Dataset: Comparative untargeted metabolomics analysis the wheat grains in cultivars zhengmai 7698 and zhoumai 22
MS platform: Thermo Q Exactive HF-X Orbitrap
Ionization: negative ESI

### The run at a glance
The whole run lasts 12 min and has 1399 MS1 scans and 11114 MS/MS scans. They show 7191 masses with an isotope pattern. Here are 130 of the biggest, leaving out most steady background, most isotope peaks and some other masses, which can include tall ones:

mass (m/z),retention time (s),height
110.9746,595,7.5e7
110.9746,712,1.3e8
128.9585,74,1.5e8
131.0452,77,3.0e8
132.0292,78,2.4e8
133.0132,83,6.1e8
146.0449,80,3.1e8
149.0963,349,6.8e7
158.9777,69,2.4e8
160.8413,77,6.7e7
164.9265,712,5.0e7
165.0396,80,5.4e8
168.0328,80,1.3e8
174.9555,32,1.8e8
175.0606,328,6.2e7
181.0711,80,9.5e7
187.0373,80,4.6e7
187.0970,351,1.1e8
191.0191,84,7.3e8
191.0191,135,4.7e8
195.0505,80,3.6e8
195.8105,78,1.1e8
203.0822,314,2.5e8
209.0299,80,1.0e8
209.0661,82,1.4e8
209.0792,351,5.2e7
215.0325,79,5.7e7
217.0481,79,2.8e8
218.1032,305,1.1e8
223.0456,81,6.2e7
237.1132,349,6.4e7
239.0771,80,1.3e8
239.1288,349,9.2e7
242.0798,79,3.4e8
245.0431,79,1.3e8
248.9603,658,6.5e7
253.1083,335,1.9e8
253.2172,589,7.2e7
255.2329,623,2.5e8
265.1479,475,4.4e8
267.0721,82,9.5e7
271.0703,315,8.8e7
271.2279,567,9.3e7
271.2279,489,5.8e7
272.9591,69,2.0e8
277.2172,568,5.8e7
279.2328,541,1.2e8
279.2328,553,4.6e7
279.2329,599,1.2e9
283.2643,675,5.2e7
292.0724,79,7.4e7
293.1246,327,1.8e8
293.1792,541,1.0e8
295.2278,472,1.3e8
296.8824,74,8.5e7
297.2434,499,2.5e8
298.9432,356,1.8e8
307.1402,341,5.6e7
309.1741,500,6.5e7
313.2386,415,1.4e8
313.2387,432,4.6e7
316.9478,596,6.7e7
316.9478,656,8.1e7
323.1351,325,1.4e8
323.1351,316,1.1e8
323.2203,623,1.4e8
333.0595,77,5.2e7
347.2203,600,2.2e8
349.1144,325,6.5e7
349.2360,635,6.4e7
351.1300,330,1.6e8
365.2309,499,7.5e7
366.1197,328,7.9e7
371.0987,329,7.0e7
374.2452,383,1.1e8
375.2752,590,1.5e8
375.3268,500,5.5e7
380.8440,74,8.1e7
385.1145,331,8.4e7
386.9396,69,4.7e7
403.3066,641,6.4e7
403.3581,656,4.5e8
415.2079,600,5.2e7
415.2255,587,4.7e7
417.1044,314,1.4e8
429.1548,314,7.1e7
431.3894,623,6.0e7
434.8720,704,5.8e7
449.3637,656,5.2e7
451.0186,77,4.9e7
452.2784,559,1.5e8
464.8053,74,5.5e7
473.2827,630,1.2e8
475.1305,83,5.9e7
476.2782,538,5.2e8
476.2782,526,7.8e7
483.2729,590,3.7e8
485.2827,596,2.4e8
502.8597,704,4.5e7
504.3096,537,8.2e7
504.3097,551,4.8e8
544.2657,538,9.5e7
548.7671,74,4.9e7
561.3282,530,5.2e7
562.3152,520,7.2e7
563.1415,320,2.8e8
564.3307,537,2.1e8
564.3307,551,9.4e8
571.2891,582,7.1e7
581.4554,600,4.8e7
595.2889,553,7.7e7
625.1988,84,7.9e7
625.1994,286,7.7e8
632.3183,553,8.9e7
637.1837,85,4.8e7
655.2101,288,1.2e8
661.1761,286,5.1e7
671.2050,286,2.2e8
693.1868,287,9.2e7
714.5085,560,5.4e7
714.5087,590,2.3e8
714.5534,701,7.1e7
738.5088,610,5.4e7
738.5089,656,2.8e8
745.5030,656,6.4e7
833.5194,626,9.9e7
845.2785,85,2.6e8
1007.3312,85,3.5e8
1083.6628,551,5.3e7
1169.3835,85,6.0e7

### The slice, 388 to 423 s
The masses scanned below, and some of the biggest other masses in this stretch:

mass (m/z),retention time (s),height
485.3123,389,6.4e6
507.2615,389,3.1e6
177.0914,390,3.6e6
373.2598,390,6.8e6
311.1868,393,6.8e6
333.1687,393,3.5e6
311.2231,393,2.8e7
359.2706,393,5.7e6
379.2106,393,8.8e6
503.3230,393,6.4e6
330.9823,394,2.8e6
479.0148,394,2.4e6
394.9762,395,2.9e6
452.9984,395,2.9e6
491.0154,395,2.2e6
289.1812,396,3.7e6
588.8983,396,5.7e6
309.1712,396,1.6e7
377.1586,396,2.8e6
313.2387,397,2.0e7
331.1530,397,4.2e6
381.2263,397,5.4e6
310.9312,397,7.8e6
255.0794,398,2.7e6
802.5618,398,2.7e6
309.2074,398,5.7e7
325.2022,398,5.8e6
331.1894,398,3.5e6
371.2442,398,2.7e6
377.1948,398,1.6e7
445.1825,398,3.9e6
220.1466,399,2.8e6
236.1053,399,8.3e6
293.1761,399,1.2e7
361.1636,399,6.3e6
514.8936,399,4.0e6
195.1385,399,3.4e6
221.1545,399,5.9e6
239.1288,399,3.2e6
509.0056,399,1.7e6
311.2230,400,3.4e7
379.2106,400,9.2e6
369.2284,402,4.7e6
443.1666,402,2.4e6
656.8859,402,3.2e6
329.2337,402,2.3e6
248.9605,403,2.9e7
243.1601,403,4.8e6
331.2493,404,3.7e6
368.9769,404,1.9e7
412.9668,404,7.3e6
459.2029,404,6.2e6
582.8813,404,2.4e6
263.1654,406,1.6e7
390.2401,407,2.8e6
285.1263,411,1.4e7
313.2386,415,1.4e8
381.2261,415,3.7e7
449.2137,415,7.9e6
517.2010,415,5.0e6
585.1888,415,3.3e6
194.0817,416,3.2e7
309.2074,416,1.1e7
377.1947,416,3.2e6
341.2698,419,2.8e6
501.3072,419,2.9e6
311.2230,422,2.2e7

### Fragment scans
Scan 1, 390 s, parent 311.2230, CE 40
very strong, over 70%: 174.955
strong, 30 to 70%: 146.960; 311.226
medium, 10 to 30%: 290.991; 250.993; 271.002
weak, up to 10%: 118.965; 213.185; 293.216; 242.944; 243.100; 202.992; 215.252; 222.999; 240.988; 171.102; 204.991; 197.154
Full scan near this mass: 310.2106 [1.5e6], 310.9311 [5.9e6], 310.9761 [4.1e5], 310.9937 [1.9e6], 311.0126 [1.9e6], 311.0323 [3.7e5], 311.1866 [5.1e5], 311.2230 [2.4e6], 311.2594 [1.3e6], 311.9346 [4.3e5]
Composition C18H31O4-; not identified further. A better scan would help confirm this. Some main peaks are unassigned, so the spectrum may be mixed. The spectrum may be mixed.

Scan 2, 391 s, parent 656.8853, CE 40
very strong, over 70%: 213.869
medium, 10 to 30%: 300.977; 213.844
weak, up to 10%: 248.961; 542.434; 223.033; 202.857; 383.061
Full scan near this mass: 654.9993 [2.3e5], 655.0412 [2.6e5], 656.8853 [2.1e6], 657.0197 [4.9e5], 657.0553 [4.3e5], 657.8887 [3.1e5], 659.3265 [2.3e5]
Reads as inorganic or metal-containing ion. (p = 0.65)

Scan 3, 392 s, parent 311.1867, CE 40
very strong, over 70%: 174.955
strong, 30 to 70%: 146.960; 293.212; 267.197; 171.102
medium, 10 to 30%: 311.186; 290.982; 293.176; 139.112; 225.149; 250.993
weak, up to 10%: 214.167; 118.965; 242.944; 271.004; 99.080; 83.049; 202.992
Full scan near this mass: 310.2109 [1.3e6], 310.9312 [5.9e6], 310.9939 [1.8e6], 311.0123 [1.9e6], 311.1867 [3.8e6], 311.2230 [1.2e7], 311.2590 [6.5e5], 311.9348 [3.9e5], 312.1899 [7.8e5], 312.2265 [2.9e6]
Tentative composition C17H27O5-. Another ion of the same compound would help confirm this. The spectrum may be mixed.

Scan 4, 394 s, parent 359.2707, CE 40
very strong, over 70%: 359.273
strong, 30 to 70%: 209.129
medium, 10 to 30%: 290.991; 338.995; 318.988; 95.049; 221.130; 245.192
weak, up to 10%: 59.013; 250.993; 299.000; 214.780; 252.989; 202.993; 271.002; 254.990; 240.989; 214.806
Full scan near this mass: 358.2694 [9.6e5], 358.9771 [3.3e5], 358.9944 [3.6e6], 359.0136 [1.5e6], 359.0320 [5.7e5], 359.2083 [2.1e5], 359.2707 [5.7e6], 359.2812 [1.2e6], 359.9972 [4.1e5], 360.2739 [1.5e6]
Not annotated. The spectrum may be mixed.

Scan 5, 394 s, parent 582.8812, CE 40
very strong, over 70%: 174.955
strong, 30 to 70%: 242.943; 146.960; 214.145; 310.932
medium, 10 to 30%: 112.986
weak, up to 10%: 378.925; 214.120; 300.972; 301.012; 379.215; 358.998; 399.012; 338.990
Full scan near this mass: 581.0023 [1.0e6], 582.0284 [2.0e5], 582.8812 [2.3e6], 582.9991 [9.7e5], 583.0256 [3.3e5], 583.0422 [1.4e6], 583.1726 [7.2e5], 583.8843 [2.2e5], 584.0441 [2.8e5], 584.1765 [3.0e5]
Reads as inorganic or metal-containing ion. (p = 0.80) The spectrum may be mixed.

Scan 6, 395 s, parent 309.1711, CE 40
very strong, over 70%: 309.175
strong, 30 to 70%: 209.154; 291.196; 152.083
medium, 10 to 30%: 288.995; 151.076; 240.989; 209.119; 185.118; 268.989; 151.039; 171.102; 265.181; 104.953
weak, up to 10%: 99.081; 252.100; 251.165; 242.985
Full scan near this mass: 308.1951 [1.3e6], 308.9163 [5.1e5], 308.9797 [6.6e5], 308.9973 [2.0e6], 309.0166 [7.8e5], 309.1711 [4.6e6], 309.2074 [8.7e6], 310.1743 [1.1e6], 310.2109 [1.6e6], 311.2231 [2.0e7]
No annotation. The spectrum may be mixed.

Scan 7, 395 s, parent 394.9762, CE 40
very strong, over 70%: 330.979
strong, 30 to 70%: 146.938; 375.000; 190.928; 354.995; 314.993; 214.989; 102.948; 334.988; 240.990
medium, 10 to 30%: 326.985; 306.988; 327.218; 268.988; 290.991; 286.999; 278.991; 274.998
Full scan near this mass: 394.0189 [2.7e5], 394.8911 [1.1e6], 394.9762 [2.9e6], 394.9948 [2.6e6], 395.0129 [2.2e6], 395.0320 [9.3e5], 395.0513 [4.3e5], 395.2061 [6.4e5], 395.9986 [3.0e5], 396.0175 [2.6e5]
Probably not a sample metabolite as such: iron adduct ion, FeC14H13NO7S-. (p = 0.54) The spectrum may be mixed.

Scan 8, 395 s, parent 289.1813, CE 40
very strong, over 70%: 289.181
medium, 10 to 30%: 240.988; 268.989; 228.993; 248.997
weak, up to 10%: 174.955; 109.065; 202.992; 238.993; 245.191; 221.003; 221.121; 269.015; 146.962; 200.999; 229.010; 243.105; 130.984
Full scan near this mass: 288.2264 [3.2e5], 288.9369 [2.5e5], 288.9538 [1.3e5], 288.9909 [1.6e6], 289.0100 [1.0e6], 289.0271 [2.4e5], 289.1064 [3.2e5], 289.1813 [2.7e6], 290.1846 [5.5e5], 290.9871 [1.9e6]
No confident match or formula. The spectrum may be mixed.

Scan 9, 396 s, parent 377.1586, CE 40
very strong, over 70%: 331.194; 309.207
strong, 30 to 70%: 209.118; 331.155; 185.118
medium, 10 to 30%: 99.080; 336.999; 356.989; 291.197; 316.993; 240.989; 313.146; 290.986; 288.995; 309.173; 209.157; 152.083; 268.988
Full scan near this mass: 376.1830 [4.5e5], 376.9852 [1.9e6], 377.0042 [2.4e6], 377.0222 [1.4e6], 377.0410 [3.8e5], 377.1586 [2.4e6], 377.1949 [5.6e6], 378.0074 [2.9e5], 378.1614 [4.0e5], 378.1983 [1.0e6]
Composition C18H24F3O5-; not identified further. Another ion of the same compound would help confirm this. The spectrum may be mixed.

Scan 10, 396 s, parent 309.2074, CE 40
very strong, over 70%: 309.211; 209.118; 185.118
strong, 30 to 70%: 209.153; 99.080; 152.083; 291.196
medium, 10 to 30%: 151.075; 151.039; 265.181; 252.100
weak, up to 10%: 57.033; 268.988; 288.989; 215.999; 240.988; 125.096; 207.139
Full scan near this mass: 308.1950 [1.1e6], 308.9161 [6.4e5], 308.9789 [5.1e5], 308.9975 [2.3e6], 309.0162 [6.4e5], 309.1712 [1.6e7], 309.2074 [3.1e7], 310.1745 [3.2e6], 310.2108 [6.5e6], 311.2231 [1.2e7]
No annotation.

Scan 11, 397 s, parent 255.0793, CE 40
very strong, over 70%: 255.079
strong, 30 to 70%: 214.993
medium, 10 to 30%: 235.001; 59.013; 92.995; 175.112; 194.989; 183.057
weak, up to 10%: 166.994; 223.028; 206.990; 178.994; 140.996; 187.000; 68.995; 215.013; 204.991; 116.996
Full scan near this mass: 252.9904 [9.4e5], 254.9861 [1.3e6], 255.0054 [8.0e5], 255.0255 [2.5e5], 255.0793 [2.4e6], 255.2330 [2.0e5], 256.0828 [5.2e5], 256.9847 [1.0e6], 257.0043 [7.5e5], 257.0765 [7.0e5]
Losses from the precursor: HPO3 to 175.112. The spectrum may be mixed.

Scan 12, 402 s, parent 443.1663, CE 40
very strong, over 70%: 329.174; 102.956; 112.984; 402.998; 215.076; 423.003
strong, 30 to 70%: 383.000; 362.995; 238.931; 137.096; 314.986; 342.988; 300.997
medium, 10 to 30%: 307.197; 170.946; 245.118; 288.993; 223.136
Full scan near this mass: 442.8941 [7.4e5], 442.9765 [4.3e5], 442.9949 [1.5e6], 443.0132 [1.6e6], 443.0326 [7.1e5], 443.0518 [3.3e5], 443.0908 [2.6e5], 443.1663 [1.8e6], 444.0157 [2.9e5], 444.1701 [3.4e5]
Unassigned. The spectrum may be mixed.

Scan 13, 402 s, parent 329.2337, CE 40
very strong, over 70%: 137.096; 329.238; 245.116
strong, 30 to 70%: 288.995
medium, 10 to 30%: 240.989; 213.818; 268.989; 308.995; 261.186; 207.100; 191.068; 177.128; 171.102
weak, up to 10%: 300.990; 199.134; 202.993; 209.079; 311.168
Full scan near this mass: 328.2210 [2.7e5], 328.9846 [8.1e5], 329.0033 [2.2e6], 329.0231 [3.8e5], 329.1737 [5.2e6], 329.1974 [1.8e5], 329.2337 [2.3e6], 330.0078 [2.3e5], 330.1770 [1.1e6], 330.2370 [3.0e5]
Tentative composition C18H33O5-. The spectrum may be mixed.

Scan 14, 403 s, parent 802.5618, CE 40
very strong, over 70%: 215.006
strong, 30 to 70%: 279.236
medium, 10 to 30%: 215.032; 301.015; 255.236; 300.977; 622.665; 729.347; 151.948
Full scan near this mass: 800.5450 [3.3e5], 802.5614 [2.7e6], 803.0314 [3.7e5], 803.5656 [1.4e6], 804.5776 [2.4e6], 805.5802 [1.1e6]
Tentatively the lipid PC 34:2 (C42H80NO8P, [M+HCOO]-).

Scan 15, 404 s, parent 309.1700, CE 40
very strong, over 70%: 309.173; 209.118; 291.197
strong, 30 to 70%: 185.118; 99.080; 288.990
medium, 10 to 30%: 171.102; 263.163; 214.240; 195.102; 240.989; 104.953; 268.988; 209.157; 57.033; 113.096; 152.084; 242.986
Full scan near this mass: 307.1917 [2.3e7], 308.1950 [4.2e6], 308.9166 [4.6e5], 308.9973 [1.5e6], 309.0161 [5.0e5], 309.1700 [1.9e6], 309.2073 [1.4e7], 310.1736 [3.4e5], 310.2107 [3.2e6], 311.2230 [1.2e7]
Tentative composition C17H25O5-. Another ion of the same compound would help confirm this. The spectrum may be mixed.

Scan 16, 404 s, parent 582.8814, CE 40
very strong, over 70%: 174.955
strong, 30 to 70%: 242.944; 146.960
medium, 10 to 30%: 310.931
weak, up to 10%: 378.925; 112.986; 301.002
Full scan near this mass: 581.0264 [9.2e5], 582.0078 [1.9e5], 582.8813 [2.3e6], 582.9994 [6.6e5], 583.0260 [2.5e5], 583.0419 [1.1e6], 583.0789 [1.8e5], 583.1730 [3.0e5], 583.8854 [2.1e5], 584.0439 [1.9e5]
Reads as inorganic or metal-containing ion. (p = 0.80) The spectrum may be mixed.

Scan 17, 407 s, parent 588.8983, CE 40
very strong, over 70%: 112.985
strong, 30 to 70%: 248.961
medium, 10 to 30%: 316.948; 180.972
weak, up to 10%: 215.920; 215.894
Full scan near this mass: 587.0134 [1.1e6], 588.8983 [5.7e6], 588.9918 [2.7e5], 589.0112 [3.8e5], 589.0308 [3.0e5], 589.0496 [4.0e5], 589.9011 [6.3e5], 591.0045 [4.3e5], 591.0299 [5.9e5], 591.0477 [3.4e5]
Reads as inorganic or metal-containing ion. (p = 0.80)

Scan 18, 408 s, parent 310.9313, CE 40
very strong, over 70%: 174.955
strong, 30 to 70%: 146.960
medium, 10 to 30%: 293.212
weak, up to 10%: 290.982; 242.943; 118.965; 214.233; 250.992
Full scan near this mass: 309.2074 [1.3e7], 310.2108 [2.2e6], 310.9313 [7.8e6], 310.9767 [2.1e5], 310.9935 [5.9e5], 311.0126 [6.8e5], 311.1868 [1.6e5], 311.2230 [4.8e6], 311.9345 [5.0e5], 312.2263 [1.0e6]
Reads as inorganic or metal-containing ion. A better scan would help confirm this. (p = 0.78) The spectrum may be mixed.

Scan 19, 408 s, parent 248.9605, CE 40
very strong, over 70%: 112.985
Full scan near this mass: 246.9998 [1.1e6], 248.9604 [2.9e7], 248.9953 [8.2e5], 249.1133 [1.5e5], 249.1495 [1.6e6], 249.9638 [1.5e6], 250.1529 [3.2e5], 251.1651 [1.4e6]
Probably not a sample metabolite as such: salt cluster ion, C4O4F6Na-. (p = 0.97)

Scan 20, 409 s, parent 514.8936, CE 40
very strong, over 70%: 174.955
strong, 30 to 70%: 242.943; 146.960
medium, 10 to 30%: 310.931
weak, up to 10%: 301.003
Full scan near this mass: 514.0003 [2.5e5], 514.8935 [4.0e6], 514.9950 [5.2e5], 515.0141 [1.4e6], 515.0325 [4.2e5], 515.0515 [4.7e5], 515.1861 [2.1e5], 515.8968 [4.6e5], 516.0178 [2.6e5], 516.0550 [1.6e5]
Reads as inorganic or metal-containing ion. A better scan would help confirm this. (p = 0.78)

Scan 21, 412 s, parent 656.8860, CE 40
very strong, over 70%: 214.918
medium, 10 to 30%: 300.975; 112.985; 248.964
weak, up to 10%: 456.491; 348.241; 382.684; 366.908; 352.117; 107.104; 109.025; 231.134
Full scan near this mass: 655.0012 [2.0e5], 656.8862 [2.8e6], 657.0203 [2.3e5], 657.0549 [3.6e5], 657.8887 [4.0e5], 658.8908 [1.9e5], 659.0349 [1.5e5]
Reads as inorganic or metal-containing ion. (p = 0.65)

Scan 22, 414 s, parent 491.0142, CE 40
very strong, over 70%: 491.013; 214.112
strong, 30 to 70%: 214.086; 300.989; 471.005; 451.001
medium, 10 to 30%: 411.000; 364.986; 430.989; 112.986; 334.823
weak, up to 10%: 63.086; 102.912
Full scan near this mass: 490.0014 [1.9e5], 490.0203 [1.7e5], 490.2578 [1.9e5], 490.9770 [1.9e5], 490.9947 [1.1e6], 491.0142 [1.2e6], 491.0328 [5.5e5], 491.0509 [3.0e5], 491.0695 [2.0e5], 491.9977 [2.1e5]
Losses from the precursor: HF to 471.005. The spectrum may be mixed.

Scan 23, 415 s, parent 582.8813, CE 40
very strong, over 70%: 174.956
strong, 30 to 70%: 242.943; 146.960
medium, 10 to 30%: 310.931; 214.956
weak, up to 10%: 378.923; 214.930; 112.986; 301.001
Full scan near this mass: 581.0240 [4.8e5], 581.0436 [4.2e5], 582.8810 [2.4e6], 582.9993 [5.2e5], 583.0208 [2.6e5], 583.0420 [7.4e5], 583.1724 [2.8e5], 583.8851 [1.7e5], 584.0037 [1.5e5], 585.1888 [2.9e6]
Reads as inorganic or metal-containing ion. (p = 0.80)

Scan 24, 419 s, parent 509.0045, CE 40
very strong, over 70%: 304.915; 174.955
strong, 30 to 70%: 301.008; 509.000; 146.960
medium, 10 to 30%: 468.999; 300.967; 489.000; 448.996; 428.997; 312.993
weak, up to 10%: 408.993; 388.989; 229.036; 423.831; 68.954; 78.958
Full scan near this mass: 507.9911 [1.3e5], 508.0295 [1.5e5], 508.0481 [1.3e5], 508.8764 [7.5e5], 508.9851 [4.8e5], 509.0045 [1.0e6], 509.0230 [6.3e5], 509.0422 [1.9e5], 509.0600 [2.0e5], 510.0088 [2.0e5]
Reads as inorganic or metal-containing ion. (p = 0.80) The spectrum may be mixed.

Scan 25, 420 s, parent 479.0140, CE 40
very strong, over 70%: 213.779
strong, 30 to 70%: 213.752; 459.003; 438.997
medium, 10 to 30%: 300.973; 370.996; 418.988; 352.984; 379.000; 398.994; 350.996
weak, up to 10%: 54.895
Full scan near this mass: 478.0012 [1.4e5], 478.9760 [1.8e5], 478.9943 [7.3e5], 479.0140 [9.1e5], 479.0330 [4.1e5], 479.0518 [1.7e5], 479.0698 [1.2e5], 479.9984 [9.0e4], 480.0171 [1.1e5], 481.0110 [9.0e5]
Losses from the precursor: HF to 459.003. The spectrum may be mixed.

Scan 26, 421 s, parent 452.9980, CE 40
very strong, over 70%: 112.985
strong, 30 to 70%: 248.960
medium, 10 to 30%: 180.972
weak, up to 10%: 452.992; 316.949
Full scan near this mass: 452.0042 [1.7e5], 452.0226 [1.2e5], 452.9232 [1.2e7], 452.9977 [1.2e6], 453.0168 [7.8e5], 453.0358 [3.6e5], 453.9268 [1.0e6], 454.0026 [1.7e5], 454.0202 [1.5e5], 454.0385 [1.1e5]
Reads as inorganic or metal-containing ion. (p = 0.80) The spectrum may be mixed.

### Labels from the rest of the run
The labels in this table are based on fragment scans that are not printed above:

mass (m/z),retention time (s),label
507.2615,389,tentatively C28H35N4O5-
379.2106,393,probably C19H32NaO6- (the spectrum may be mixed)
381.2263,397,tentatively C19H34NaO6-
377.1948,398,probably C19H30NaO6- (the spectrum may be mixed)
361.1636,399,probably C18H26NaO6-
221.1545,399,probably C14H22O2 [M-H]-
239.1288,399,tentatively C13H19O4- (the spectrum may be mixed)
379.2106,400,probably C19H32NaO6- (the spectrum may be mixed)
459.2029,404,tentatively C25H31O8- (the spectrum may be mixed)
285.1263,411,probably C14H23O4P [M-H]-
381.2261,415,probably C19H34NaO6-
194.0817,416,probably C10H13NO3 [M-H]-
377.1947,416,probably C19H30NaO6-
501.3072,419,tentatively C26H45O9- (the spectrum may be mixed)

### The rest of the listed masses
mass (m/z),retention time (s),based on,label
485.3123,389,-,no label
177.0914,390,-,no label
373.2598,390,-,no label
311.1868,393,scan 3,tentatively C17H27O5- (the spectrum may be mixed)
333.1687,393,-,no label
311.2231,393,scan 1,probably C18H31O4- (the spectrum may be mixed)
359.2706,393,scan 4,no label
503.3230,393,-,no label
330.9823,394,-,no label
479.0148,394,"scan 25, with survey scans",probably an isotope peak of 477.0178
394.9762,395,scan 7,probably an iron adduct ion
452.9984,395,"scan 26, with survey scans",probably an isotope peak of 451.0022
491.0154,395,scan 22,no label
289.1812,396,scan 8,no label
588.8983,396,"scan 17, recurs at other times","probably an inorganic or metal-containing ion (perhaps background, or a peak's tail)"
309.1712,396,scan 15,tentatively C17H25O5- (the spectrum may be mixed)
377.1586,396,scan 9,probably C18H24F3O5- (the spectrum may be mixed)
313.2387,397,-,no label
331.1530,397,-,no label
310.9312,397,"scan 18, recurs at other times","probably an inorganic or metal-containing ion (perhaps background, or a peak's tail)"
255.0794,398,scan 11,no label
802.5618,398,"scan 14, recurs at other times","tentatively PC 34:2, C42H80NO8P [M+HCOO]- (perhaps background, or a peak's tail)"
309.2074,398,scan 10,no label
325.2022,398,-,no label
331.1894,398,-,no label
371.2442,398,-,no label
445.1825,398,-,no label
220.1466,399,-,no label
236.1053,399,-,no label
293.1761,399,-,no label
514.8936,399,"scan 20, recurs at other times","probably an inorganic or metal-containing ion (perhaps background, or a peak's tail)"
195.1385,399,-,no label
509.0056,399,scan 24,probably an inorganic or metal-containing ion
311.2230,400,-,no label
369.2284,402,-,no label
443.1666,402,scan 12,no label
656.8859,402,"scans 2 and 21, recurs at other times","probably an inorganic or metal-containing ion (perhaps background, or a peak's tail)"
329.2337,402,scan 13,tentatively C18H33O5- (the spectrum may be mixed)
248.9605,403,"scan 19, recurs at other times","probably a salt cluster ion (perhaps background, or a peak's tail)"
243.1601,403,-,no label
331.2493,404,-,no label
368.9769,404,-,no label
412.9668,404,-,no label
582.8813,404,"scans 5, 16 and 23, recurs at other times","probably an inorganic or metal-containing ion (perhaps background, or a peak's tail)"
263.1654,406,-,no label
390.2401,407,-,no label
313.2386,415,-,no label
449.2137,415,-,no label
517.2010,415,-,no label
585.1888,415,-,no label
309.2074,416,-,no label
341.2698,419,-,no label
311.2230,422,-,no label